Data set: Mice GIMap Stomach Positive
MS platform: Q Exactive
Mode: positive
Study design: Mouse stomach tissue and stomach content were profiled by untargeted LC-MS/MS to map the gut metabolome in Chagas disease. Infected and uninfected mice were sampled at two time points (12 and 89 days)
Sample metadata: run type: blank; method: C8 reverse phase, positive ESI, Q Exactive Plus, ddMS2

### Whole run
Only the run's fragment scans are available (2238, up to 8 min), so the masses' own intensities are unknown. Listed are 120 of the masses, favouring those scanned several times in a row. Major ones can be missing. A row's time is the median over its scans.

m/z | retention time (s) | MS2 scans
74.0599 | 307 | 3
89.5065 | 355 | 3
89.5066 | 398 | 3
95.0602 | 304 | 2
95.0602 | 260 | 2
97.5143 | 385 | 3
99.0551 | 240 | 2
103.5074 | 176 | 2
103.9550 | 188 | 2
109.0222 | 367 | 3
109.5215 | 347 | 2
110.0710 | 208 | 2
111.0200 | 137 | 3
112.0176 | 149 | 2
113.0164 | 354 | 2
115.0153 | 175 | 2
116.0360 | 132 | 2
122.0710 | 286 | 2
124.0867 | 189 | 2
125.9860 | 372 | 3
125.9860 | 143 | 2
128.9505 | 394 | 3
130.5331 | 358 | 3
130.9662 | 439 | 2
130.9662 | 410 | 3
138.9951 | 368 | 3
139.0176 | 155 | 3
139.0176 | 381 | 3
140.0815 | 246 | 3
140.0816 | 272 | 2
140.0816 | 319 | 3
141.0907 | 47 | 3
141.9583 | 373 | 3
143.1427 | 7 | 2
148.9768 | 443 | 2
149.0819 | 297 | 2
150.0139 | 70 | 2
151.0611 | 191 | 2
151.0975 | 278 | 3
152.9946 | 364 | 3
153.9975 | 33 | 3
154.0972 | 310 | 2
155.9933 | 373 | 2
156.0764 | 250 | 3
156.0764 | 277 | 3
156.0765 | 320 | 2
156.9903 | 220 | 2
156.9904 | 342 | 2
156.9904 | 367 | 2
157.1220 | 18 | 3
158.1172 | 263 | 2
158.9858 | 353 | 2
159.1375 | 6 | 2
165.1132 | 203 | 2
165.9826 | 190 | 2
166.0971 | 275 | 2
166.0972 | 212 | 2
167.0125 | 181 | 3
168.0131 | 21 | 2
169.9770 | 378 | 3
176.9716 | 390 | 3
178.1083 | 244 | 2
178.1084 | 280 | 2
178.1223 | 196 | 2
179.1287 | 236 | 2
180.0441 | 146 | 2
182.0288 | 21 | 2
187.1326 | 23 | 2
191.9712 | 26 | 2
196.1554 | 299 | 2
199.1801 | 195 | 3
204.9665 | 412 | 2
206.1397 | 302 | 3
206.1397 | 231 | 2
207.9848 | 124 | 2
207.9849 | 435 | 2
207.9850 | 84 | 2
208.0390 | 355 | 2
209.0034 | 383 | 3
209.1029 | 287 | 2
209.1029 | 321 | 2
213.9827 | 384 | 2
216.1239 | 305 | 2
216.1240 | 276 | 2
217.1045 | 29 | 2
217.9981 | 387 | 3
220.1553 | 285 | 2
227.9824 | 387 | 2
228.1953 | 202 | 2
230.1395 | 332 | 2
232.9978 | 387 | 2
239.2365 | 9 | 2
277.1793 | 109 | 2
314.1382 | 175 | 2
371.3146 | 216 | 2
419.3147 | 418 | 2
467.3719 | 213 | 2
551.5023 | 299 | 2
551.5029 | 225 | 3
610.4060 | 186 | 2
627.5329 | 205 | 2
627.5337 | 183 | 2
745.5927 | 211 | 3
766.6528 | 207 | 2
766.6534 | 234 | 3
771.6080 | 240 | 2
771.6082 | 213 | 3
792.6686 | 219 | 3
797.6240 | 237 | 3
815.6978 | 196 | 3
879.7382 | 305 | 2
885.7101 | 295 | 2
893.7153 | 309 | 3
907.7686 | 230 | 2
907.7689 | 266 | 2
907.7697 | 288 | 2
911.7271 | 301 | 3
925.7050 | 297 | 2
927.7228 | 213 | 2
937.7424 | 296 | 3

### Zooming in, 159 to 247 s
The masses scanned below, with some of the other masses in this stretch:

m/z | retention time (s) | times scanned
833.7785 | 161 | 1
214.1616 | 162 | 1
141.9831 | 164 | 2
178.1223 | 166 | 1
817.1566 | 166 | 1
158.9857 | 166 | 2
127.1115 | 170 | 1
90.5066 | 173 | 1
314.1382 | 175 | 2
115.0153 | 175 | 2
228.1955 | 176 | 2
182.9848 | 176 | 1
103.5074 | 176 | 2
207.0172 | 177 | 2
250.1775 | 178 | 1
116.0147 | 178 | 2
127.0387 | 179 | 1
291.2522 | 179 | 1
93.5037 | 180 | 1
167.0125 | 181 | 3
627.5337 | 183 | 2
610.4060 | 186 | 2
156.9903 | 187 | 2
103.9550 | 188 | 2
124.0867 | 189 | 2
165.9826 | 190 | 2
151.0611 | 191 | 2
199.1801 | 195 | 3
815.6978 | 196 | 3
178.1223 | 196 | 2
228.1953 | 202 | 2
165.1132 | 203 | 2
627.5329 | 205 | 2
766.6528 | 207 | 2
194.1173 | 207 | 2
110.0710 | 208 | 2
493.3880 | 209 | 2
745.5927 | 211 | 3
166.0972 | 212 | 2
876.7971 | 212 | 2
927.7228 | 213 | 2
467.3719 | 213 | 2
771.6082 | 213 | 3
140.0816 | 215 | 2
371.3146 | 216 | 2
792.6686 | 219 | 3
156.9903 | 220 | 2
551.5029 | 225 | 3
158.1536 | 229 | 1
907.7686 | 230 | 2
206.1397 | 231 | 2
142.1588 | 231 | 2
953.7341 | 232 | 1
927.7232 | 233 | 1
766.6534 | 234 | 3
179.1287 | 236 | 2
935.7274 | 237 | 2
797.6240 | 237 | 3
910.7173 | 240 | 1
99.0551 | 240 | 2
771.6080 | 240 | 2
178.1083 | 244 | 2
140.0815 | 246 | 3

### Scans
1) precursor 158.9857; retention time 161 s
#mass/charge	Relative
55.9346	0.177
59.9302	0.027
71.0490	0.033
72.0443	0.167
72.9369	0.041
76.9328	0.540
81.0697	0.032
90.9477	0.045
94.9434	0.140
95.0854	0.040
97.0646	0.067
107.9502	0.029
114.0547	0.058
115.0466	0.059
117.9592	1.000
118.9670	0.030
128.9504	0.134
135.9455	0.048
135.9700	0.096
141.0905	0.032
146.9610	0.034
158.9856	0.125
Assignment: Likely inorganic or metal-containing ion. Confidence 0.80.

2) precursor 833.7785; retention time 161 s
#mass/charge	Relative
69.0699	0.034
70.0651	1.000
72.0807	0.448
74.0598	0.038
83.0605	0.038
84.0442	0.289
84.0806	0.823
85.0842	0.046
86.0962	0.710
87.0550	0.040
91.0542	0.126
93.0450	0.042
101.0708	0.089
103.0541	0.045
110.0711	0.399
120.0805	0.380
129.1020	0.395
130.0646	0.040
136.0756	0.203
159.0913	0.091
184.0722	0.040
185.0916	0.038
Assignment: Low-mass fragments fit 159.0913 C10H11N2+, 136.0756 C8H10NO+, 129.1020 C6H13N2O+, 120.0805 C8H10N+, 110.0711 C5H8N3+, 101.0708 C4H9N2O+, 91.0542 C7H7+, 86.0962 C5H12N+, 84.0806 C5H10N+, 84.0442 C4H6NO+, 72.0807 C4H10N+, 70.0651 C4H8N+.

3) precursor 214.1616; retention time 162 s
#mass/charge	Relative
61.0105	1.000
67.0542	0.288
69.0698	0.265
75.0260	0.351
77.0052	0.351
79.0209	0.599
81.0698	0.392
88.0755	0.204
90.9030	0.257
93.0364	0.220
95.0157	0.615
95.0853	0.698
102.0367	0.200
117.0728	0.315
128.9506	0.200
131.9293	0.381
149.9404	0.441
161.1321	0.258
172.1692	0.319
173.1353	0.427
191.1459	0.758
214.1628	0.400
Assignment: Best ion formula, uncertain: C12H24NS+. This spectrum alone may not be enough to confirm it.

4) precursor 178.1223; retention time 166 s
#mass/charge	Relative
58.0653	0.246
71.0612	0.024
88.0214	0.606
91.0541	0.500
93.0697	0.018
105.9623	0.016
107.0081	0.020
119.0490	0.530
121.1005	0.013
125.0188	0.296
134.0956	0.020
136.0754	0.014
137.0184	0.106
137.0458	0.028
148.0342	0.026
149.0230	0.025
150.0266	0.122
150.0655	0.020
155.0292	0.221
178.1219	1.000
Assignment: Ion formula C11H16NO+; adduct and structure open. This scan alone may not settle the call.

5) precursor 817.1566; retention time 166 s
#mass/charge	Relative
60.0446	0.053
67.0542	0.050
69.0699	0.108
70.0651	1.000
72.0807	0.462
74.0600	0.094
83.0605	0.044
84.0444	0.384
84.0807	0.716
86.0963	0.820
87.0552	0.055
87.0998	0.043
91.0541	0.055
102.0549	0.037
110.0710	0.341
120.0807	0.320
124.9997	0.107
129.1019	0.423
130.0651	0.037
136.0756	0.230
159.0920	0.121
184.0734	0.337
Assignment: Low-mass fragments fit 136.0756 C8H10NO+, 129.1019 C6H13N2O+, 120.0807 C8H10N+, 110.0710 C5H8N3+, 91.0541 C7H7+, 87.0552 C3H7N2O+, 86.0963 C5H12N+, 84.0807 C5H10N+, 84.0444 C4H6NO+, 74.0600 C3H8NO+, 72.0807 C4H10N+, 70.0651 C4H8N+, 69.0699 C5H9+, 67.0542 C5H7+, 60.0446 C2H6NO+.

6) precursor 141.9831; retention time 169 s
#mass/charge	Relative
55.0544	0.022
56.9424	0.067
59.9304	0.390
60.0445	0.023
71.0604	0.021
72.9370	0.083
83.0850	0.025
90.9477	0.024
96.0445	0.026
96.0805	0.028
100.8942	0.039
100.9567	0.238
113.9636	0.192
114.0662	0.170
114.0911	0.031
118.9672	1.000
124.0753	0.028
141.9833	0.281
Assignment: Likely inorganic or metal-containing ion. This scan alone may not settle the call. Confidence 0.75.

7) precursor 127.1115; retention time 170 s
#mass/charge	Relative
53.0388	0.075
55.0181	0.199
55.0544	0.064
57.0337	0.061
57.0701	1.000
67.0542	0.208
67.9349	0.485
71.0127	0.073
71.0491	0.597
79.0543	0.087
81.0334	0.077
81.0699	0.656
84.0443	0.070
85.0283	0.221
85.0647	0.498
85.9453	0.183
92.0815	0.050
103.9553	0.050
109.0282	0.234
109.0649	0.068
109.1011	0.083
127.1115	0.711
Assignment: Ion C8H15O+, likely [M+H]+ of C8H14O; structure open. Confidence 0.89.
Possible structures for C8H14O [M+H]+ (probability): Oct-1-en-3-one, C=CC(=O)CCCCC, p=0.27 | 3-ethenylhex-1-en-3-ol, C=CC(O)(C=C)CCC, p=0.05 | octa-1,5-dien-4-ol, C=CCC(O)C=CCC, p=0.04 | 4-methylhepta-1,6-dien-4-ol, C=CCC(C)(O)CC=C, p=0.04 | not listed, p=0.60
Assigned peaks: 127.1115 precursor | 109.1011 C8H13+ (H2O lost) | 85.0647 C5H9O+ (C3H6 lost) | 81.0699 C6H9+ (C2H6O lost) | 79.0543 C6H7+ | 71.0491 C4H7O+ (C4H8 lost) | 67.0542 C5H7+ (C3H8O lost) | 57.0701 C4H9+ (C4H6O lost) | 57.0337 C3H5O+ (C5H10 lost) | 55.0544 C4H7+ (C4H8O lost) | 55.0181 C3H3O+ (C5H12 lost) | 53.0388 C4H5+ (C4H10O lost)

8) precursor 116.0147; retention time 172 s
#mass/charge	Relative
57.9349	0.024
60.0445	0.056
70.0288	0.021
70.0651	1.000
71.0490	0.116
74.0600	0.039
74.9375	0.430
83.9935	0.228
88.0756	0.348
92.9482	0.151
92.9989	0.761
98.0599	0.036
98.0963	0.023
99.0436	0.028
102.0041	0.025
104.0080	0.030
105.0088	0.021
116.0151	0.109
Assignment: Unassigned.

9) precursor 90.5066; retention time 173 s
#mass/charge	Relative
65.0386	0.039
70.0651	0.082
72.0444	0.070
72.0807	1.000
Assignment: No confident match or formula.

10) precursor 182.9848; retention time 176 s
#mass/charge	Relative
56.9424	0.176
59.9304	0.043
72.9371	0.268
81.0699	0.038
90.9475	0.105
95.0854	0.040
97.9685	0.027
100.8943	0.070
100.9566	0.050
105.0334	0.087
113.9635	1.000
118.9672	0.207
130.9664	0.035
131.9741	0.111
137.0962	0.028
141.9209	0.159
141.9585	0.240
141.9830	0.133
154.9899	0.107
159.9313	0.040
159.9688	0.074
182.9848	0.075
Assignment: Likely inorganic or metal-containing ion. Confidence 0.80.

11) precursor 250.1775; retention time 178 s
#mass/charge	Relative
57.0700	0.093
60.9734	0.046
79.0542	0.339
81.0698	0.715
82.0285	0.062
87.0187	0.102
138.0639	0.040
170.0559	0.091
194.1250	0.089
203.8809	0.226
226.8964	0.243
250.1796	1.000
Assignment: Low-mass fragments fit 81.0698 C6H9+, 57.0700 C4H9+.

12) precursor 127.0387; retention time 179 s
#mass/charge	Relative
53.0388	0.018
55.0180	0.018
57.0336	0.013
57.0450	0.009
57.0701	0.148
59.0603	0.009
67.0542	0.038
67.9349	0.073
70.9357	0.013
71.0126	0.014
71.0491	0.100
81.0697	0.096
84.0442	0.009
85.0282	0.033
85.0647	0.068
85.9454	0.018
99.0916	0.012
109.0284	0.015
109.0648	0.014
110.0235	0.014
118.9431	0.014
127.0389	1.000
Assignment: Ion formula C6H7O3+; adduct and structure open.

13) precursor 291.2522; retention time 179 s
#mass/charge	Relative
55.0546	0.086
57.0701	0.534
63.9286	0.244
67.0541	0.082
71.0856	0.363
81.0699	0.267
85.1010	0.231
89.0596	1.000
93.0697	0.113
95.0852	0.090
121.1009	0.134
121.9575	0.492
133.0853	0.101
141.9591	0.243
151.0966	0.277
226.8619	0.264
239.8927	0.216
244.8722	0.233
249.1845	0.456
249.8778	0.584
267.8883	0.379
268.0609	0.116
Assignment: Ion C16H35O4+, likely [M+H]+ of C16H34O4; structure open.

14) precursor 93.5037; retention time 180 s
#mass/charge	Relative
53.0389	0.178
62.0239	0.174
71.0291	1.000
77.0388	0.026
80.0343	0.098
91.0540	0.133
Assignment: No confident match or formula.

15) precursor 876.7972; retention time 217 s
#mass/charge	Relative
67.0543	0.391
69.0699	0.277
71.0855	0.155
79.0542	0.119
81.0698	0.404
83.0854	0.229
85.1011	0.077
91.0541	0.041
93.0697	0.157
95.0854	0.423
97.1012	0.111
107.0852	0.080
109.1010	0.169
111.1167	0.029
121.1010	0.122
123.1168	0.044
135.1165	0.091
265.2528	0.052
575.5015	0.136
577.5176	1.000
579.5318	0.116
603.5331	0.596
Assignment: Lipid: TG 52:2 (C55H102O6, [M+NH4]+).
Assigned peaks: 603.5331 C39H71O4+ | 577.5176 C37H69O4+ | 575.5015 C37H67O4+ | 265.2528 C18H33O+ | 135.1165 C10H15+ | 123.1168 C9H15+ | 121.1010 C9H13+ | 109.1010 C8H13+ | 107.0852 C8H11+ | 97.1012 C7H13+ | 95.0854 C7H11+ | 93.0697 C7H9+ | 91.0541 C7H7+ | 85.1011 C6H13+ | 83.0854 C6H11+ | 81.0698 C6H9+ | 79.0542 C6H7+ | 71.0855 C5H11+ | 69.0699 C5H9+ | 67.0543 C5H7+

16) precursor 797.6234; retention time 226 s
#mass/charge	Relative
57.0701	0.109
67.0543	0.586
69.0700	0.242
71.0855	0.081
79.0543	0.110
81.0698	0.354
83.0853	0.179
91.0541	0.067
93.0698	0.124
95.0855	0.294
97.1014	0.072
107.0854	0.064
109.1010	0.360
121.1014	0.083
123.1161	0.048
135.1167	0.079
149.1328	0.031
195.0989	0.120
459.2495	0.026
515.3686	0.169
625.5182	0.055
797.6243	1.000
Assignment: Best ion formula, uncertain: C48H86NaO7+. Confidence 0.61. Likely class: Glycerolipids.
Assigned peaks: 797.6243 precursor | 625.5182 C41H69O4+ | 515.3686 C30H52NaO5+ | 195.0989 C9H16NaO3+ | 149.1328 C11H17+ | 135.1167 C10H15+ | 123.1161 C9H15+ | 121.1014 C9H13+ | 109.1010 C8H13+ | 107.0854 C8H11+ | 97.1014 C7H13+ | 95.0855 C7H11+ | 93.0698 C7H9+ | 91.0541 C7H7+ | 83.0853 C6H11+ | 81.0698 C6H9+ | 79.0543 C6H7+ | 71.0855 C5H11+ | 69.0700 C5H9+ | 67.0543 C5H7+ | 57.0701 C4H9+

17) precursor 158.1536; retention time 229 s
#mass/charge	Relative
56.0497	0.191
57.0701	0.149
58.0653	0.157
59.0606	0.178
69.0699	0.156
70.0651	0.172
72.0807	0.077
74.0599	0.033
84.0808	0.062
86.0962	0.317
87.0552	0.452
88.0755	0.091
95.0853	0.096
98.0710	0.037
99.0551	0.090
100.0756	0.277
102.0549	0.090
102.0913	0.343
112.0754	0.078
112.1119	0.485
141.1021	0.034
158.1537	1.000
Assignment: Ion C9H20NO+, likely [M+H]+ of C9H19NO; structure open. Confidence 0.87.
Assigned peaks: 158.1537 precursor | 112.1119 C7H14N+ (C2H6O lost) | 102.0913 C5H12NO+ (C4H8 lost) | 100.0756 C5H10NO+ (C4H10 lost) | 95.0853 C7H11+ | 88.0755 C4H10NO+ (C5H10 lost) | 86.0962 C5H12N+ (C4H8O lost) | 84.0808 C5H10N+ (C4H10O lost) | 74.0599 C3H8NO+ (C6H12 lost) | 72.0807 C4H10N+ (C5H10O lost) | 70.0651 C4H8N+ (C5H12O lost) | 69.0699 C5H9+ (C4H11NO lost) | 58.0653 C3H8N+ | 57.0701 C4H9+ | 56.0497 C3H6N+

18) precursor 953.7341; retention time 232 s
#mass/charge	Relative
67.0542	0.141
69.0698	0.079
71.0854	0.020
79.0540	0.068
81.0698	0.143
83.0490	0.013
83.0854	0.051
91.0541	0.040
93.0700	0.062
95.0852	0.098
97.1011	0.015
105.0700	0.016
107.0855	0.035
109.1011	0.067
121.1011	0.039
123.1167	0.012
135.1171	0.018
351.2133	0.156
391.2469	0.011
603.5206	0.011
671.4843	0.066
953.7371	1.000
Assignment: Low-mass fragments fit 123.1167 C9H15+, 121.1011 C9H13+, 109.1011 C8H13+, 107.0855 C8H11+, 105.0700 C8H9+, 97.1011 C7H13+, 95.0852 C7H11+, 93.0700 C7H9+, 91.0541 C7H7+, 83.0854 C6H11+, 83.0490 C5H7O+, 81.0698 C6H9+, 79.0540 C6H7+, 71.0854 C5H11+, 69.0698 C5H9+, 67.0542 C5H7+.

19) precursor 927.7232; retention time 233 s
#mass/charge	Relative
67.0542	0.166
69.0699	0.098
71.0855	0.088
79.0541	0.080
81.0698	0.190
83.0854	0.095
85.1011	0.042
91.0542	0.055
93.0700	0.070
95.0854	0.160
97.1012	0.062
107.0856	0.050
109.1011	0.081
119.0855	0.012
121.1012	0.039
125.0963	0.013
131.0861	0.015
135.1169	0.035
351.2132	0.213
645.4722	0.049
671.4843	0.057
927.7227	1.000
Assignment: Low-mass fragments fit 135.1169 C10H15+, 125.0963 C8H13O+, 121.1012 C9H13+, 119.0855 C9H11+, 109.1011 C8H13+, 107.0856 C8H11+, 97.1012 C7H13+, 95.0854 C7H11+, 93.0700 C7H9+, 91.0542 C7H7+, 85.1011 C6H13+, 83.0854 C6H11+, 81.0698 C6H9+, 79.0541 C6H7+, 71.0855 C5H11+, 69.0699 C5H9+, 67.0542 C5H7+.

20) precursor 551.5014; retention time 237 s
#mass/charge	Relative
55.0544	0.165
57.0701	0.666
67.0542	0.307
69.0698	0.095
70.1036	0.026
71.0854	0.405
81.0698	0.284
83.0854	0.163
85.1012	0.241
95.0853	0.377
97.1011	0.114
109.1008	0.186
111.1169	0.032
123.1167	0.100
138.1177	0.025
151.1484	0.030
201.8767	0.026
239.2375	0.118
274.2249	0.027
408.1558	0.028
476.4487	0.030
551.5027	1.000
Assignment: Best ion formula, uncertain: C35H67O4+.
Assigned peaks: 551.5027 precursor | 239.2375 C16H31O+ | 151.1484 C11H19+ | 123.1167 C9H15+ | 111.1169 C8H15+ | 109.1008 C8H13+ | 97.1011 C7H13+ | 95.0853 C7H11+ | 85.1012 C6H13+ | 83.0854 C6H11+ | 81.0698 C6H9+ | 71.0854 C5H11+ | 69.0698 C5H9+ | 67.0542 C5H7+ | 57.0701 C4H9+ | 55.0544 C4H7+

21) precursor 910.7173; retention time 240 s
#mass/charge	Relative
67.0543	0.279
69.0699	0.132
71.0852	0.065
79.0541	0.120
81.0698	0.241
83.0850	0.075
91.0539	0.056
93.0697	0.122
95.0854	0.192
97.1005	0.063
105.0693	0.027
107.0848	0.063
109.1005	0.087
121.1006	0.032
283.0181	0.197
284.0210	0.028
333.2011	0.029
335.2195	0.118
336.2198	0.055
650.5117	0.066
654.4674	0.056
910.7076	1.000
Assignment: Low-mass fragments fit 121.1006 C9H13+, 105.0693 C8H9+, 95.0854 C7H11+, 93.0697 C7H9+, 91.0539 C7H7+, 83.0850 C6H11+, 81.0698 C6H9+, 79.0541 C6H7+, 71.0852 C5H11+, 69.0699 C5H9+, 67.0543 C5H7+.

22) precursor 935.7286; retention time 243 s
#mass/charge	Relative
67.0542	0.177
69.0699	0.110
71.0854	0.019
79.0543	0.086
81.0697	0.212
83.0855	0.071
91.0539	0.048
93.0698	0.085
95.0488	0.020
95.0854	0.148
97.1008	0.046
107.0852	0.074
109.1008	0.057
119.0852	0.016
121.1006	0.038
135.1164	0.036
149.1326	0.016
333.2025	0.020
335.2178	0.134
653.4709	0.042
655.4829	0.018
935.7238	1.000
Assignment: Low-mass fragments fit 149.1326 C11H17+, 135.1164 C10H15+, 121.1006 C9H13+, 119.0852 C9H11+, 109.1008 C8H13+, 107.0852 C8H11+, 97.1008 C7H13+, 95.0854 C7H11+, 95.0488 C6H7O+, 93.0698 C7H9+, 91.0539 C7H7+, 83.0855 C6H11+, 81.0697 C6H9+, 79.0543 C6H7+, 71.0854 C5H11+, 69.0699 C5H9+, 67.0542 C5H7+.

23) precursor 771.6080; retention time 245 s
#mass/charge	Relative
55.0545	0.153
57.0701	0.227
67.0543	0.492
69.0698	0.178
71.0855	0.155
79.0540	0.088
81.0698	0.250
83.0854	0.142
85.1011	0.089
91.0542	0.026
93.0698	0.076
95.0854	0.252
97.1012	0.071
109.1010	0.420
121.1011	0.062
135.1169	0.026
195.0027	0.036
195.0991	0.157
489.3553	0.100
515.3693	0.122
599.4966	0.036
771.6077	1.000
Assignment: Best ion formula, uncertain: C46H84NaO7+.
Assigned peaks: 771.6077 precursor | 515.3693 C30H52NaO5+ | 195.0991 C9H16NaO3+ | 135.1169 C10H15+ | 121.1011 C9H13+ | 109.1010 C8H13+ | 97.1012 C7H13+ | 95.0854 C7H11+ | 93.0698 C7H9+ | 91.0542 C7H7+ | 85.1011 C6H13+ | 83.0854 C6H11+ | 81.0698 C6H9+ | 79.0540 C6H7+ | 71.0855 C5H11+ | 69.0698 C5H9+ | 67.0543 C5H7+ | 57.0701 C4H9+ | 55.0545 C4H7+

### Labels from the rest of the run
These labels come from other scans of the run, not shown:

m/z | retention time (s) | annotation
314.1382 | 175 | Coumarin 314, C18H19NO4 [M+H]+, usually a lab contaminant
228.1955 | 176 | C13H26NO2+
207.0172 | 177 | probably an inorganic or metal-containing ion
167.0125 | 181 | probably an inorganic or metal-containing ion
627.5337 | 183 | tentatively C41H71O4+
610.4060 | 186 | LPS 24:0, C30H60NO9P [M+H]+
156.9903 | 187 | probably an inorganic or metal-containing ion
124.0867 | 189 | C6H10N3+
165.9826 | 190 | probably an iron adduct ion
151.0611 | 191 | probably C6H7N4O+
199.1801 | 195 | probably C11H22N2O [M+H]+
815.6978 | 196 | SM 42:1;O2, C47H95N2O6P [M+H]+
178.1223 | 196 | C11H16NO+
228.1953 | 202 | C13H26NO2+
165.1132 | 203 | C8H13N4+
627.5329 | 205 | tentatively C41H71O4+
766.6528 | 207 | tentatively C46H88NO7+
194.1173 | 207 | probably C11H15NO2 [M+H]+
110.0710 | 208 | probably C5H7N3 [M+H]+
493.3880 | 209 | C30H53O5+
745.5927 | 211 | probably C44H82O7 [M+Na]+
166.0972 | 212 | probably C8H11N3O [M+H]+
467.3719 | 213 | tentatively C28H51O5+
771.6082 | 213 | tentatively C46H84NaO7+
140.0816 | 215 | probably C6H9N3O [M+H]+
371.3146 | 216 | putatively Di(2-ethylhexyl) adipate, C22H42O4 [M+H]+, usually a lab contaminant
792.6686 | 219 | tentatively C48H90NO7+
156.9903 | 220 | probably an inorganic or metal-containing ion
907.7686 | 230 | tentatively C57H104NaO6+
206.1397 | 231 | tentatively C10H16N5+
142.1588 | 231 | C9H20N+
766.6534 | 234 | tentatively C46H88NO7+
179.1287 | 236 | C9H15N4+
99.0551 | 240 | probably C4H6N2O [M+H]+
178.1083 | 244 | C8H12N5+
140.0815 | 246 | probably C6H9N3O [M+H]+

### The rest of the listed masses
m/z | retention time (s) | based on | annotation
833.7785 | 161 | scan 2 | unknown
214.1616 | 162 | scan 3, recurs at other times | tentatively C12H24NS+ (perhaps background, or a peak's tail)
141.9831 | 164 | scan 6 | probably an inorganic or metal-containing ion
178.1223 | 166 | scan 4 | probably C11H16NO+
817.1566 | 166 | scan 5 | unknown
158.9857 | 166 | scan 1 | probably an inorganic or metal-containing ion
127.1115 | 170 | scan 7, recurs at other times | probably C8H14O [M+H]+ (perhaps background, or a peak's tail)
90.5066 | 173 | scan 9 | unknown
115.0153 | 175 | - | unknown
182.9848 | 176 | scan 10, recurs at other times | probably an inorganic or metal-containing ion (perhaps background, or a peak's tail)
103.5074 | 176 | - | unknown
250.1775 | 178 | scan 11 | unknown
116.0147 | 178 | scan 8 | unknown
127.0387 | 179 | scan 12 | probably C6H7O3+
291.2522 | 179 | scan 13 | probably C16H34O4 [M+H]+
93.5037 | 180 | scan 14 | unknown
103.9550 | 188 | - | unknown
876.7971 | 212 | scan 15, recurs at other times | TG 52:2, C55H102O6 [M+NH4]+ (perhaps background, or a peak's tail)
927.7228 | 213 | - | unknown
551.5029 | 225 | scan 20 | tentatively C35H67O4+
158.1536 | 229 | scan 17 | probably C9H19NO [M+H]+
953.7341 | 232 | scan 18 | unknown
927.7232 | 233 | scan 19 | unknown
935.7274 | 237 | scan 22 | unknown
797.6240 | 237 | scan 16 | tentatively C48H86NaO7+
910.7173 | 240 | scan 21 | unknown
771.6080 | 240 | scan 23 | tentatively C46H84NaO7+